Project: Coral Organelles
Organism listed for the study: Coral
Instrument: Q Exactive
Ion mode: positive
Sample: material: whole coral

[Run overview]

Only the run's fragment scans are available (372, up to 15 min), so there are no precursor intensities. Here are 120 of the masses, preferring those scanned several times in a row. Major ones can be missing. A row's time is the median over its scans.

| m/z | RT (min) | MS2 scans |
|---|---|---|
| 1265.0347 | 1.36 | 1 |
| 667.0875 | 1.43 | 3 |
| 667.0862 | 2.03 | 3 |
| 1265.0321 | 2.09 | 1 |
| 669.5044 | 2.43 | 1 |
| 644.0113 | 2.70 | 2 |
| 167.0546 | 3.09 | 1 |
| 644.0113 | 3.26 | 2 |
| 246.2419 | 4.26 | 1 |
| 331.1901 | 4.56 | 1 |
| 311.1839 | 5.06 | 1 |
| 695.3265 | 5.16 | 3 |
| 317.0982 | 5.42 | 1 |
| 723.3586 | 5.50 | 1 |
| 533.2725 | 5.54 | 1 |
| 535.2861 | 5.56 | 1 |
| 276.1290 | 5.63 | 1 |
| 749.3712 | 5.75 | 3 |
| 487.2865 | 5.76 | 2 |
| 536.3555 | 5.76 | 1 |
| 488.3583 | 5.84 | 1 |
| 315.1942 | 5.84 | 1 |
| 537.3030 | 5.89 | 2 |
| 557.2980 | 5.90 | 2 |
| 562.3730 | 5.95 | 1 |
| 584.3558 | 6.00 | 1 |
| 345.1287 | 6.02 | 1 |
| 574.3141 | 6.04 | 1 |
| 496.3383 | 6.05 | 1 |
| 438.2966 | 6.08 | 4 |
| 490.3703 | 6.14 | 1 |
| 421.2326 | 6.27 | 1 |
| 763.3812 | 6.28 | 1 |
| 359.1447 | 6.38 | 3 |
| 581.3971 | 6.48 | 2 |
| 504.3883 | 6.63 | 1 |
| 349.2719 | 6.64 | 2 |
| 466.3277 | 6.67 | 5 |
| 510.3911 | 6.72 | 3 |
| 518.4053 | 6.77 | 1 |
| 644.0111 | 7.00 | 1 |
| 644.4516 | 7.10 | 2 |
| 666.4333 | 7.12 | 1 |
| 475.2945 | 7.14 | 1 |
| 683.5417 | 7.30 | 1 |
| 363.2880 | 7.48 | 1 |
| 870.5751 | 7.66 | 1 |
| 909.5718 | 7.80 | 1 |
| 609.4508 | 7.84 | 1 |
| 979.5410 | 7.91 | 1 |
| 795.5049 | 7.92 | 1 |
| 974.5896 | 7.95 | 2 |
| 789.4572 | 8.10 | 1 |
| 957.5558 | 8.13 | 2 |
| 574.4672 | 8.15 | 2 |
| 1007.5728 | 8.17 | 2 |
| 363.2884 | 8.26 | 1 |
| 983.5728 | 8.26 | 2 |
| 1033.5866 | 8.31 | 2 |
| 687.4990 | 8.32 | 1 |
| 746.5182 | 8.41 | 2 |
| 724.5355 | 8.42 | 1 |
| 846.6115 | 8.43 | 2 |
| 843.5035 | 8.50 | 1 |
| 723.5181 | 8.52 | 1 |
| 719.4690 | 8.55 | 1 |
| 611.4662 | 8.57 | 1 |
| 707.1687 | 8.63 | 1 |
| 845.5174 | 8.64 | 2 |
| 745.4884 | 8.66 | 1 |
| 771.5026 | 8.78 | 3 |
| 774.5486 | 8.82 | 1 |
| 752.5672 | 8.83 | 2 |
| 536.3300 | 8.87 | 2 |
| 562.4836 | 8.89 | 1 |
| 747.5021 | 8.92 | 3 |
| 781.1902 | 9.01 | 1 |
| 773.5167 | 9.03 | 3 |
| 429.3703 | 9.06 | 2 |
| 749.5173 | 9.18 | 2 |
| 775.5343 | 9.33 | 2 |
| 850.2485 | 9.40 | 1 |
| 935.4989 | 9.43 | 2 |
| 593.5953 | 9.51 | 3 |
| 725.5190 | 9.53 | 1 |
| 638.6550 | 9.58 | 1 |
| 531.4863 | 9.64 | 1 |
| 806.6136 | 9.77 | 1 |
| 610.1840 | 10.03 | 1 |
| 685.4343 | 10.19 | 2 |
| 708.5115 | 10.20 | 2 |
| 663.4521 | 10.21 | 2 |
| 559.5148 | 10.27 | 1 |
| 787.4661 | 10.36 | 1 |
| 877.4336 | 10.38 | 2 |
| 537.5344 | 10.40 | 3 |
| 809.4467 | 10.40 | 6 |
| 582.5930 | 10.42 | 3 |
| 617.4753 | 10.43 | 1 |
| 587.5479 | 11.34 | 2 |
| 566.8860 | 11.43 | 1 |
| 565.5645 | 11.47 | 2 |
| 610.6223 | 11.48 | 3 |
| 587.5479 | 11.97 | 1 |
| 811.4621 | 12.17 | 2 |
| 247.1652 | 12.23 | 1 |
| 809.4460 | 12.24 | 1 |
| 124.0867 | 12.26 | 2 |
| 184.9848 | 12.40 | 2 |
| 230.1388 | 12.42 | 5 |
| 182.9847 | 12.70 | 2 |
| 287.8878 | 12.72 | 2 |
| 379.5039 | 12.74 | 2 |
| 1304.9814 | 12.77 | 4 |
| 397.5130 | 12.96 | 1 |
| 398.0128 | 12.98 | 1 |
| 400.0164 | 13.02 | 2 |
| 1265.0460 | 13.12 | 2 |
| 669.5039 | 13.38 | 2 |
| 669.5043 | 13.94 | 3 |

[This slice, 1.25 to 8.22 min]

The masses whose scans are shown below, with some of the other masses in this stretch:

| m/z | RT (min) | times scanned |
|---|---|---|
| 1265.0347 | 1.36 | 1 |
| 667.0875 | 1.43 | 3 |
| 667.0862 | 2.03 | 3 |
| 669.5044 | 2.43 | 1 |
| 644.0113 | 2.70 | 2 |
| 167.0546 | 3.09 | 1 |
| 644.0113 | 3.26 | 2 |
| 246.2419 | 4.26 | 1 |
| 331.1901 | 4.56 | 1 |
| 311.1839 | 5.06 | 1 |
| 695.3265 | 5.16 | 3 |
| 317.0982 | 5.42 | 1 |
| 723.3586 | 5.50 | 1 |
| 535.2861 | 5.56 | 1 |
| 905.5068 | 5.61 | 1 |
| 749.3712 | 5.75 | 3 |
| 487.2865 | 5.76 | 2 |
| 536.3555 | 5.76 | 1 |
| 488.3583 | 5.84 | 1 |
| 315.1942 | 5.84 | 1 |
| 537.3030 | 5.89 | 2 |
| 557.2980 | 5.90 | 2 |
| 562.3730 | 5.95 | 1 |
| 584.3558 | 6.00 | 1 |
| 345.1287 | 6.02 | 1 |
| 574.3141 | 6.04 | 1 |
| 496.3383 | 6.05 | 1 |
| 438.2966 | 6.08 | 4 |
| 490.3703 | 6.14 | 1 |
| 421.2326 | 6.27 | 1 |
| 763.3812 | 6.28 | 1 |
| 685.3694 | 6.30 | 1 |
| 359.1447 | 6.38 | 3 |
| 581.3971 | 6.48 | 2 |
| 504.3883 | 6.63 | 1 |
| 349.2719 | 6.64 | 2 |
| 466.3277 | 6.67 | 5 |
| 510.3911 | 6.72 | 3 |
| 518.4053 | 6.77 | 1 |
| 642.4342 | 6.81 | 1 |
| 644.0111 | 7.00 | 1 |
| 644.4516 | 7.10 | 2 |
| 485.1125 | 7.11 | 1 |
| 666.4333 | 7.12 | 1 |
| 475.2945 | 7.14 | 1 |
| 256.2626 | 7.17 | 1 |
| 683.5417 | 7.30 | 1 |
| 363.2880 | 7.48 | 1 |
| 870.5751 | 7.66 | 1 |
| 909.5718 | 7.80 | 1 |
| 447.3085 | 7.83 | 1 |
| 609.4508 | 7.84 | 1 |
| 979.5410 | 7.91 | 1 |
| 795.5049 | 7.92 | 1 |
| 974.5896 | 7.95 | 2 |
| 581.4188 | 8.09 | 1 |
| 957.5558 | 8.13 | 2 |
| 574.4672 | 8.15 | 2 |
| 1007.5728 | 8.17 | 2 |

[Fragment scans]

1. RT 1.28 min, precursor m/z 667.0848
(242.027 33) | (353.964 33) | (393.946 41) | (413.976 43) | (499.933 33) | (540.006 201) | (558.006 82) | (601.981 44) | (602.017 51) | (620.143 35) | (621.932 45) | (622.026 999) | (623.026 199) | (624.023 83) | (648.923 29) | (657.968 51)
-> Level 4: C28H21BrF2N8O5 | [M+H]+.
Peaks: m/z 623.026 C25H14BrF2N8O5+; m/z 622.026 C26H15BrF2N7O5+; m/z 540.006 C21H12BrFN7O5+

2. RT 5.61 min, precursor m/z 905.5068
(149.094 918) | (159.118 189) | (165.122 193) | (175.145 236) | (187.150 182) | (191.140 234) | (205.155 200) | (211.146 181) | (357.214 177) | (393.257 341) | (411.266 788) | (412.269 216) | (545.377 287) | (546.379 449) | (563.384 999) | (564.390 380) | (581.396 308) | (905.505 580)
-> Unknown.

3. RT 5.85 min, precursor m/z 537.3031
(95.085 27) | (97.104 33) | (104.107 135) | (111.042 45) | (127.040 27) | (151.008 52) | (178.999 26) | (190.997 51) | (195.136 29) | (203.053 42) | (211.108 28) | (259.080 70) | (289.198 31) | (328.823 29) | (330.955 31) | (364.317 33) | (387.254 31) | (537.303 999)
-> By mass alone: 127.040 C6H7O3+, 104.107 C5H14NO+, 95.085 C7H11+. Commonly read as 104.107 (choline), though other structures fit.

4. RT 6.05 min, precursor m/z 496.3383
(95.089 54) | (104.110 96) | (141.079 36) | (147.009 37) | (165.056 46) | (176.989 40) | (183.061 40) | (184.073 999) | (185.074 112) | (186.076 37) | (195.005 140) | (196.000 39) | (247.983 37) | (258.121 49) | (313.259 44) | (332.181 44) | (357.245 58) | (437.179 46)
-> Composition C24H51NO7P+; not identified further. A better scan would help confirm this.
Peaks: m/z 195.005 C5H8O6P+; m/z 184.073 C5H15NO4P+

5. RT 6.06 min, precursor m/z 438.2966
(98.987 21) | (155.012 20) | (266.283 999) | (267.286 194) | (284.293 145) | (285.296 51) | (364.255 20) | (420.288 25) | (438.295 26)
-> Best ion formula, uncertain: C21H45NO6P+. A better scan would help confirm this.

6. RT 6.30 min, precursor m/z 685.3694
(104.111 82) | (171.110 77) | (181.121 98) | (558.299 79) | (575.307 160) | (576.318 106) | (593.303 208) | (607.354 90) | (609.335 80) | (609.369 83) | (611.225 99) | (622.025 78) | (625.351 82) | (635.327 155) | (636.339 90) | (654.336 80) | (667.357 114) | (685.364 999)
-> Losses from the precursor: H2O to 667.357.

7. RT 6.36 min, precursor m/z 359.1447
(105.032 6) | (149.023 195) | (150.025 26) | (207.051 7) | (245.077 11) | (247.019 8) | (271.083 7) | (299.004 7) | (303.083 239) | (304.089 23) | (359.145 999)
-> Losses from the precursor: C4H8 to 303.083. Candidate ion formulas, none certain: C15H23N2O8+, score 0.53. If C15H23N2O8+: assigned ions: 303.083 C11H15N2O8+, 245.077 C9H13N2O6+, 149.023 C8H5O3+.

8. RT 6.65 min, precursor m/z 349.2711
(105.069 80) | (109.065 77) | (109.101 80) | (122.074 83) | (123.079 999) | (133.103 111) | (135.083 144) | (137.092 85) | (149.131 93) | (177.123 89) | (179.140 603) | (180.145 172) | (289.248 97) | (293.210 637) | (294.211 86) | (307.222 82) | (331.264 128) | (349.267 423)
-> Losses from the precursor: C4H8 to 293.210. By mass alone: 109.065 C7H9O+.

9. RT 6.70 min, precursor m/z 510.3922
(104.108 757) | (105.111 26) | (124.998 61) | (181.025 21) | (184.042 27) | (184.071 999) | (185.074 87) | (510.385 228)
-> Composition C26H57NO6P+; not identified further. A better scan would help confirm this.

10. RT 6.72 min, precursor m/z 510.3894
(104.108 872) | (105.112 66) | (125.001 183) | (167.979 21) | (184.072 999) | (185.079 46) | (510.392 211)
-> Composition C26H57NO6P+; not identified further.
Peaks: m/z 510.392 precursor; m/z 125.001 C2H6O4P+; m/z 104.108 C5H14NO+

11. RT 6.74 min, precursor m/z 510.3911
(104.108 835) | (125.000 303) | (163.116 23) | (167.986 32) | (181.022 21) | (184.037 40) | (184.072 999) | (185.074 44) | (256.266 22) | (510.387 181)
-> Composition C26H57NO6P+; not identified further. A better scan would help confirm this.
Peaks: m/z 510.387 precursor; m/z 125.000 C2H6O4P+; m/z 104.108 C5H14NO+

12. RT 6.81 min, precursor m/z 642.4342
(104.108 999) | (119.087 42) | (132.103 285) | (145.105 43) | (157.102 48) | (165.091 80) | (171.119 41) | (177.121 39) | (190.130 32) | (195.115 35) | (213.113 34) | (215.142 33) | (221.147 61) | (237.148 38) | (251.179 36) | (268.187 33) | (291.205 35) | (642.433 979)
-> By mass alone: 165.091 C10H13O2+, 132.103 C6H14NO2+, 104.108 C5H14NO+. Commonly read as 104.108 (choline), though other structures fit.

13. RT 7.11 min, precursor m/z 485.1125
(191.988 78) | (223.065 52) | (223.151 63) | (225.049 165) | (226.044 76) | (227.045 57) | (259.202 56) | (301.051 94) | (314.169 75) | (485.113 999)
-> Best ion formula, uncertain: C23H21F3N2NaO3S+. Another ion of the same compound would help confirm this.
Peaks: m/z 485.113 precursor; m/z 301.051 C14H12F3O2S+; m/z 226.044 C12H7F2NNa+

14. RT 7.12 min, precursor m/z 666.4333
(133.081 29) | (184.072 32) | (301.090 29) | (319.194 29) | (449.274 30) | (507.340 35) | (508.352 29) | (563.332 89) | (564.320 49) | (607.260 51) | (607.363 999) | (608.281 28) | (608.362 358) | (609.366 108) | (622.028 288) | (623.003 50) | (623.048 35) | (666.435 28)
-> [M+Na]+ of C38H61NO7; a weak lead is CCC=CCC=CCC=CCC=CCC=CCC=CCC=CCCCCCC(=O)OCC(O)COC(OCC[N+](C)(C)C)C(=O)[O-] or something close to it. Another ion of the same compound would help confirm this.
Peaks: m/z 666.435 precursor; m/z 607.363 C35H52NaO7+

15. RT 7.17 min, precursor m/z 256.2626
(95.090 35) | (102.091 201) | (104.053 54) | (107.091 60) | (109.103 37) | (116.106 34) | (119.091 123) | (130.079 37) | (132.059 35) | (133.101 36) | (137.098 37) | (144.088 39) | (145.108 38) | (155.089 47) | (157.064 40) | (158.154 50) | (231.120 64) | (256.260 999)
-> By mass alone: 158.154 C9H20NO+, 102.091 C5H12NO+.

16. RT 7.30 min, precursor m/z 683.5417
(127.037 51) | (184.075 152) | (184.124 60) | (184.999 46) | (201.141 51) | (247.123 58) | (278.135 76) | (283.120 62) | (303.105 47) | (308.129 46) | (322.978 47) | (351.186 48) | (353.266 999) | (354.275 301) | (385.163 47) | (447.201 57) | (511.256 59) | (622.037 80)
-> Composition C38H76NaO8+; not identified further.
Peaks: m/z 353.266 C19H38NaO4+; m/z 303.105 C11H20NaO8+; m/z 127.037 C4H8NaO3+

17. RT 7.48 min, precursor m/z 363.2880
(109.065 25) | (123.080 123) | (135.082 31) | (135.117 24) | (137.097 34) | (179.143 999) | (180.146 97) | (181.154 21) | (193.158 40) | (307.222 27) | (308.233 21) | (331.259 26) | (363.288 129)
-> [M+H]+ of C23H38O3; a weak lead is methyl 11-(3,4-dimethyl-5-pentylfuran-2-yl)undec-10-enoate, CCCCCc1oc(C=CCCCCCCCCC(=O)OC)c(C)c1C or something close to it. Likely class: Fatty Acyls.
Possible structures for C23H38O3 [M+H]+ (probability): methyl 11-(3,4-dimethyl-5-pentylfuran-2-yl)undec-10-enoate, CCCCCc1oc(C=CCCCCCCCCC(=O)OC)c(C)c1C, p=33%; other, p=67%
Peaks: m/z 363.288 precursor; m/z 179.143 C12H19O+; m/z 123.080 C8H11O+

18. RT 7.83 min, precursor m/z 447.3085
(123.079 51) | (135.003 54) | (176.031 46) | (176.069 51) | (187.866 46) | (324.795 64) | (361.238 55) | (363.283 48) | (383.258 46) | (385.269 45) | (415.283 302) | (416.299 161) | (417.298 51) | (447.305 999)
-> Losses from the precursor: CH2O to 417.298, CH4O to 415.283.

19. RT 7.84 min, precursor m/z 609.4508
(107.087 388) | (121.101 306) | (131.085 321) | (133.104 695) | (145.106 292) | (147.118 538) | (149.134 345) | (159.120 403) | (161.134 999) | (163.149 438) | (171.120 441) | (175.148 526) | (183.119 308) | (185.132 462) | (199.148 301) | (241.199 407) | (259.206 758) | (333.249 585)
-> Composition C39H61O5+; not identified further. A better scan would help confirm this.

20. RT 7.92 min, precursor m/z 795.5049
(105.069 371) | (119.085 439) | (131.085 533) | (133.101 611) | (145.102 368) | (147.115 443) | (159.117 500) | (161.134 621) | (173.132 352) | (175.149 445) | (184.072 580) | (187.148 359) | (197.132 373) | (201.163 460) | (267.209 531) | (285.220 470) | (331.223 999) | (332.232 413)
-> By mass alone: 159.117 C12H15+, 145.102 C11H13+, 119.085 C9H11+, 105.069 C8H9+.

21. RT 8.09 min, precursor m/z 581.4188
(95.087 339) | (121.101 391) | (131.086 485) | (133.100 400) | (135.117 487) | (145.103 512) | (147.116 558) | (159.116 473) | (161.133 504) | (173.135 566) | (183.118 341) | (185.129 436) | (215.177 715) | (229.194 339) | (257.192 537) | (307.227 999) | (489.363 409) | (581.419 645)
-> By mass alone: 161.133 C12H17+, 147.116 C11H15+, 135.117 C10H15+, 131.086 C10H11+, 121.101 C9H13+.

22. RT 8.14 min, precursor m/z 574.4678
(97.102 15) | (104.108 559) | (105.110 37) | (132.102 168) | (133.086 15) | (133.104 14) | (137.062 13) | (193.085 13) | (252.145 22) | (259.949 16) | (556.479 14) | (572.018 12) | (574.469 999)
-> [M+H]+ of C32H63NO7; a weak lead is CCCCCCCCCCCCCCCCCCCCCC(=O)OCC(O)COC(OCC[N+](C)(C)C)C(=O)[O-] or something close to it.
Peaks: m/z 574.469 precursor; m/z 132.102 C6H14NO2+; m/z 104.108 C5H14NO+

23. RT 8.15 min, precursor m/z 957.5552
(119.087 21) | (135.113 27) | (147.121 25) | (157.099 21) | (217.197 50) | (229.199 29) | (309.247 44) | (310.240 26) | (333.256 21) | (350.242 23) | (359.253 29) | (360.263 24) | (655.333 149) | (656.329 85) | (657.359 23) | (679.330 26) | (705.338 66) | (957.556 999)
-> By mass alone: 135.113 C5H15N2O2+.

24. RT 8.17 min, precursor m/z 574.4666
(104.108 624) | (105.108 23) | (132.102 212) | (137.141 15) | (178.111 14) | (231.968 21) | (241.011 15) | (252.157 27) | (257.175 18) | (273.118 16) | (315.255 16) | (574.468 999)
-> Best ion formula, uncertain: C32H64NO7+. Likely class: Organonitrogen compounds. A better scan would help confirm this.
Peaks: m/z 574.468 precursor; m/z 132.102 C6H14NO2+; m/z 104.108 C5H14NO+

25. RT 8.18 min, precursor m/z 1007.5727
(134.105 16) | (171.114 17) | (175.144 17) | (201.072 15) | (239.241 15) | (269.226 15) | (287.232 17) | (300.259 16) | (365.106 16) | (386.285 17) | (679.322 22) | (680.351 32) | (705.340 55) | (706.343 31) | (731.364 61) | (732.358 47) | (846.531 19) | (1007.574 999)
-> No annotation.

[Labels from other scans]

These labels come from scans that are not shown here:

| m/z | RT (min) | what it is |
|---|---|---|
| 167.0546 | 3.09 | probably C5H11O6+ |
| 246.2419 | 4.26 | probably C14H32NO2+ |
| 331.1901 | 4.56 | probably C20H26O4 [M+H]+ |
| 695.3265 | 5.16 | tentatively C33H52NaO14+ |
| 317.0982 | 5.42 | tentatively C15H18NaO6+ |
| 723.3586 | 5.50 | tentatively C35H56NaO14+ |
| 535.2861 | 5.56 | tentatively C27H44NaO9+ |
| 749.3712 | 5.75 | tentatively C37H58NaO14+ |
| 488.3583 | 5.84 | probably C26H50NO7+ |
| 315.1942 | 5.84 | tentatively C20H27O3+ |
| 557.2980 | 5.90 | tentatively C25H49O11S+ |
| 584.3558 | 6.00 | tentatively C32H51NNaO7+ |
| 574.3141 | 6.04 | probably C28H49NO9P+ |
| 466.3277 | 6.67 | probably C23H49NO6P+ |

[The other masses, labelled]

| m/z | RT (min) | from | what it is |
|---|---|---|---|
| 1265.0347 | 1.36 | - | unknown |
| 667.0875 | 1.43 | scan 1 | probably C28H21BrF2N8O5 [M+H]+ |
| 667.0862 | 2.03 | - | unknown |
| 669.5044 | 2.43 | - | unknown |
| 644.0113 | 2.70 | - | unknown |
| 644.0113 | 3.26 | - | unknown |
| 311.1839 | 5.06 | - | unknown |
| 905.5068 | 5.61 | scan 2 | unknown |
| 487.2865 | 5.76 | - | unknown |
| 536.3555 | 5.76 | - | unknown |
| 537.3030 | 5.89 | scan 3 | unknown |
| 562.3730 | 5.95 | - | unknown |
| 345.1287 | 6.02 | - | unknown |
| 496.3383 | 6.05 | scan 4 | probably C24H51NO7P+ |
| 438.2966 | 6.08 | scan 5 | tentatively C21H45NO6P+ |
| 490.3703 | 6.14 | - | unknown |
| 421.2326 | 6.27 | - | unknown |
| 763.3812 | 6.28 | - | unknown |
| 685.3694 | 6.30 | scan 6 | unknown |
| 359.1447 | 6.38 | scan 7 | unknown |
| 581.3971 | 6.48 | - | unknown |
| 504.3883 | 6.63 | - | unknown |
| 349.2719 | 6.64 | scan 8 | unknown |
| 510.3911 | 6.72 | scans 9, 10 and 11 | probably C26H57NO6P+ |
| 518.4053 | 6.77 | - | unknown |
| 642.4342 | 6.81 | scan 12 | unknown |
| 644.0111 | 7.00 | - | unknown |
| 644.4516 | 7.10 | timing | probably [M+H]+ of the molecule that gives 666.4333 (C38H61NO7) |
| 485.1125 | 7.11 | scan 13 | tentatively C23H21F3N2NaO3S+ |
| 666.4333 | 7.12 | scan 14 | tentatively CCC=CCC=CCC=CCC=CCC=CCC=CCC=CCCCCCC(=O)OCC(O)COC(OCC[N+](C)(C)C)C(=O)[O-] or an isomer, C38H61NO7 [M+Na]+ |
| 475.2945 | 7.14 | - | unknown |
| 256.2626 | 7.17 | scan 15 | unknown |
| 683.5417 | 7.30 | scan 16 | C38H76NaO8+ |
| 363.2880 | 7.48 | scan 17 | tentatively methyl 11-(3,4-dimethyl-5-pentylfuran-2-yl)undec-10-enoate or an isomer, C23H38O3 [M+H]+ |
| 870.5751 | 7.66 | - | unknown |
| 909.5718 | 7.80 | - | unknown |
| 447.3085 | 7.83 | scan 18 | unknown |
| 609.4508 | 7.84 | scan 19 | probably C39H61O5+ |
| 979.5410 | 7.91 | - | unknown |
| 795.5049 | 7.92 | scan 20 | unknown |
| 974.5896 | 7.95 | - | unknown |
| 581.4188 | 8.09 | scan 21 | unknown |
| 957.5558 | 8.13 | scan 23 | unknown |
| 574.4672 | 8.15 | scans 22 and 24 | tentatively CCCCCCCCCCCCCCCCCCCCCC(=O)OCC(O)COC(OCC[N+](C)(C)C)C(=O)[O-] or an isomer, C32H63NO7 [M+H]+ |
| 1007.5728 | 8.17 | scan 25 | unknown |

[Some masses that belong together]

- At 7.12 min, 2 masses probably come from one molecule, tentatively CCC=CCC=CCC=CCC=CCC=CCC=CCC=CCCCCCC(=O)OCC(O)COC(OCC[N+](C)(C)C)C(=O)[O-] or an isomer (C38H61NO7): 666.4333 [M+Na]+ and 644.4516 [M+H]+.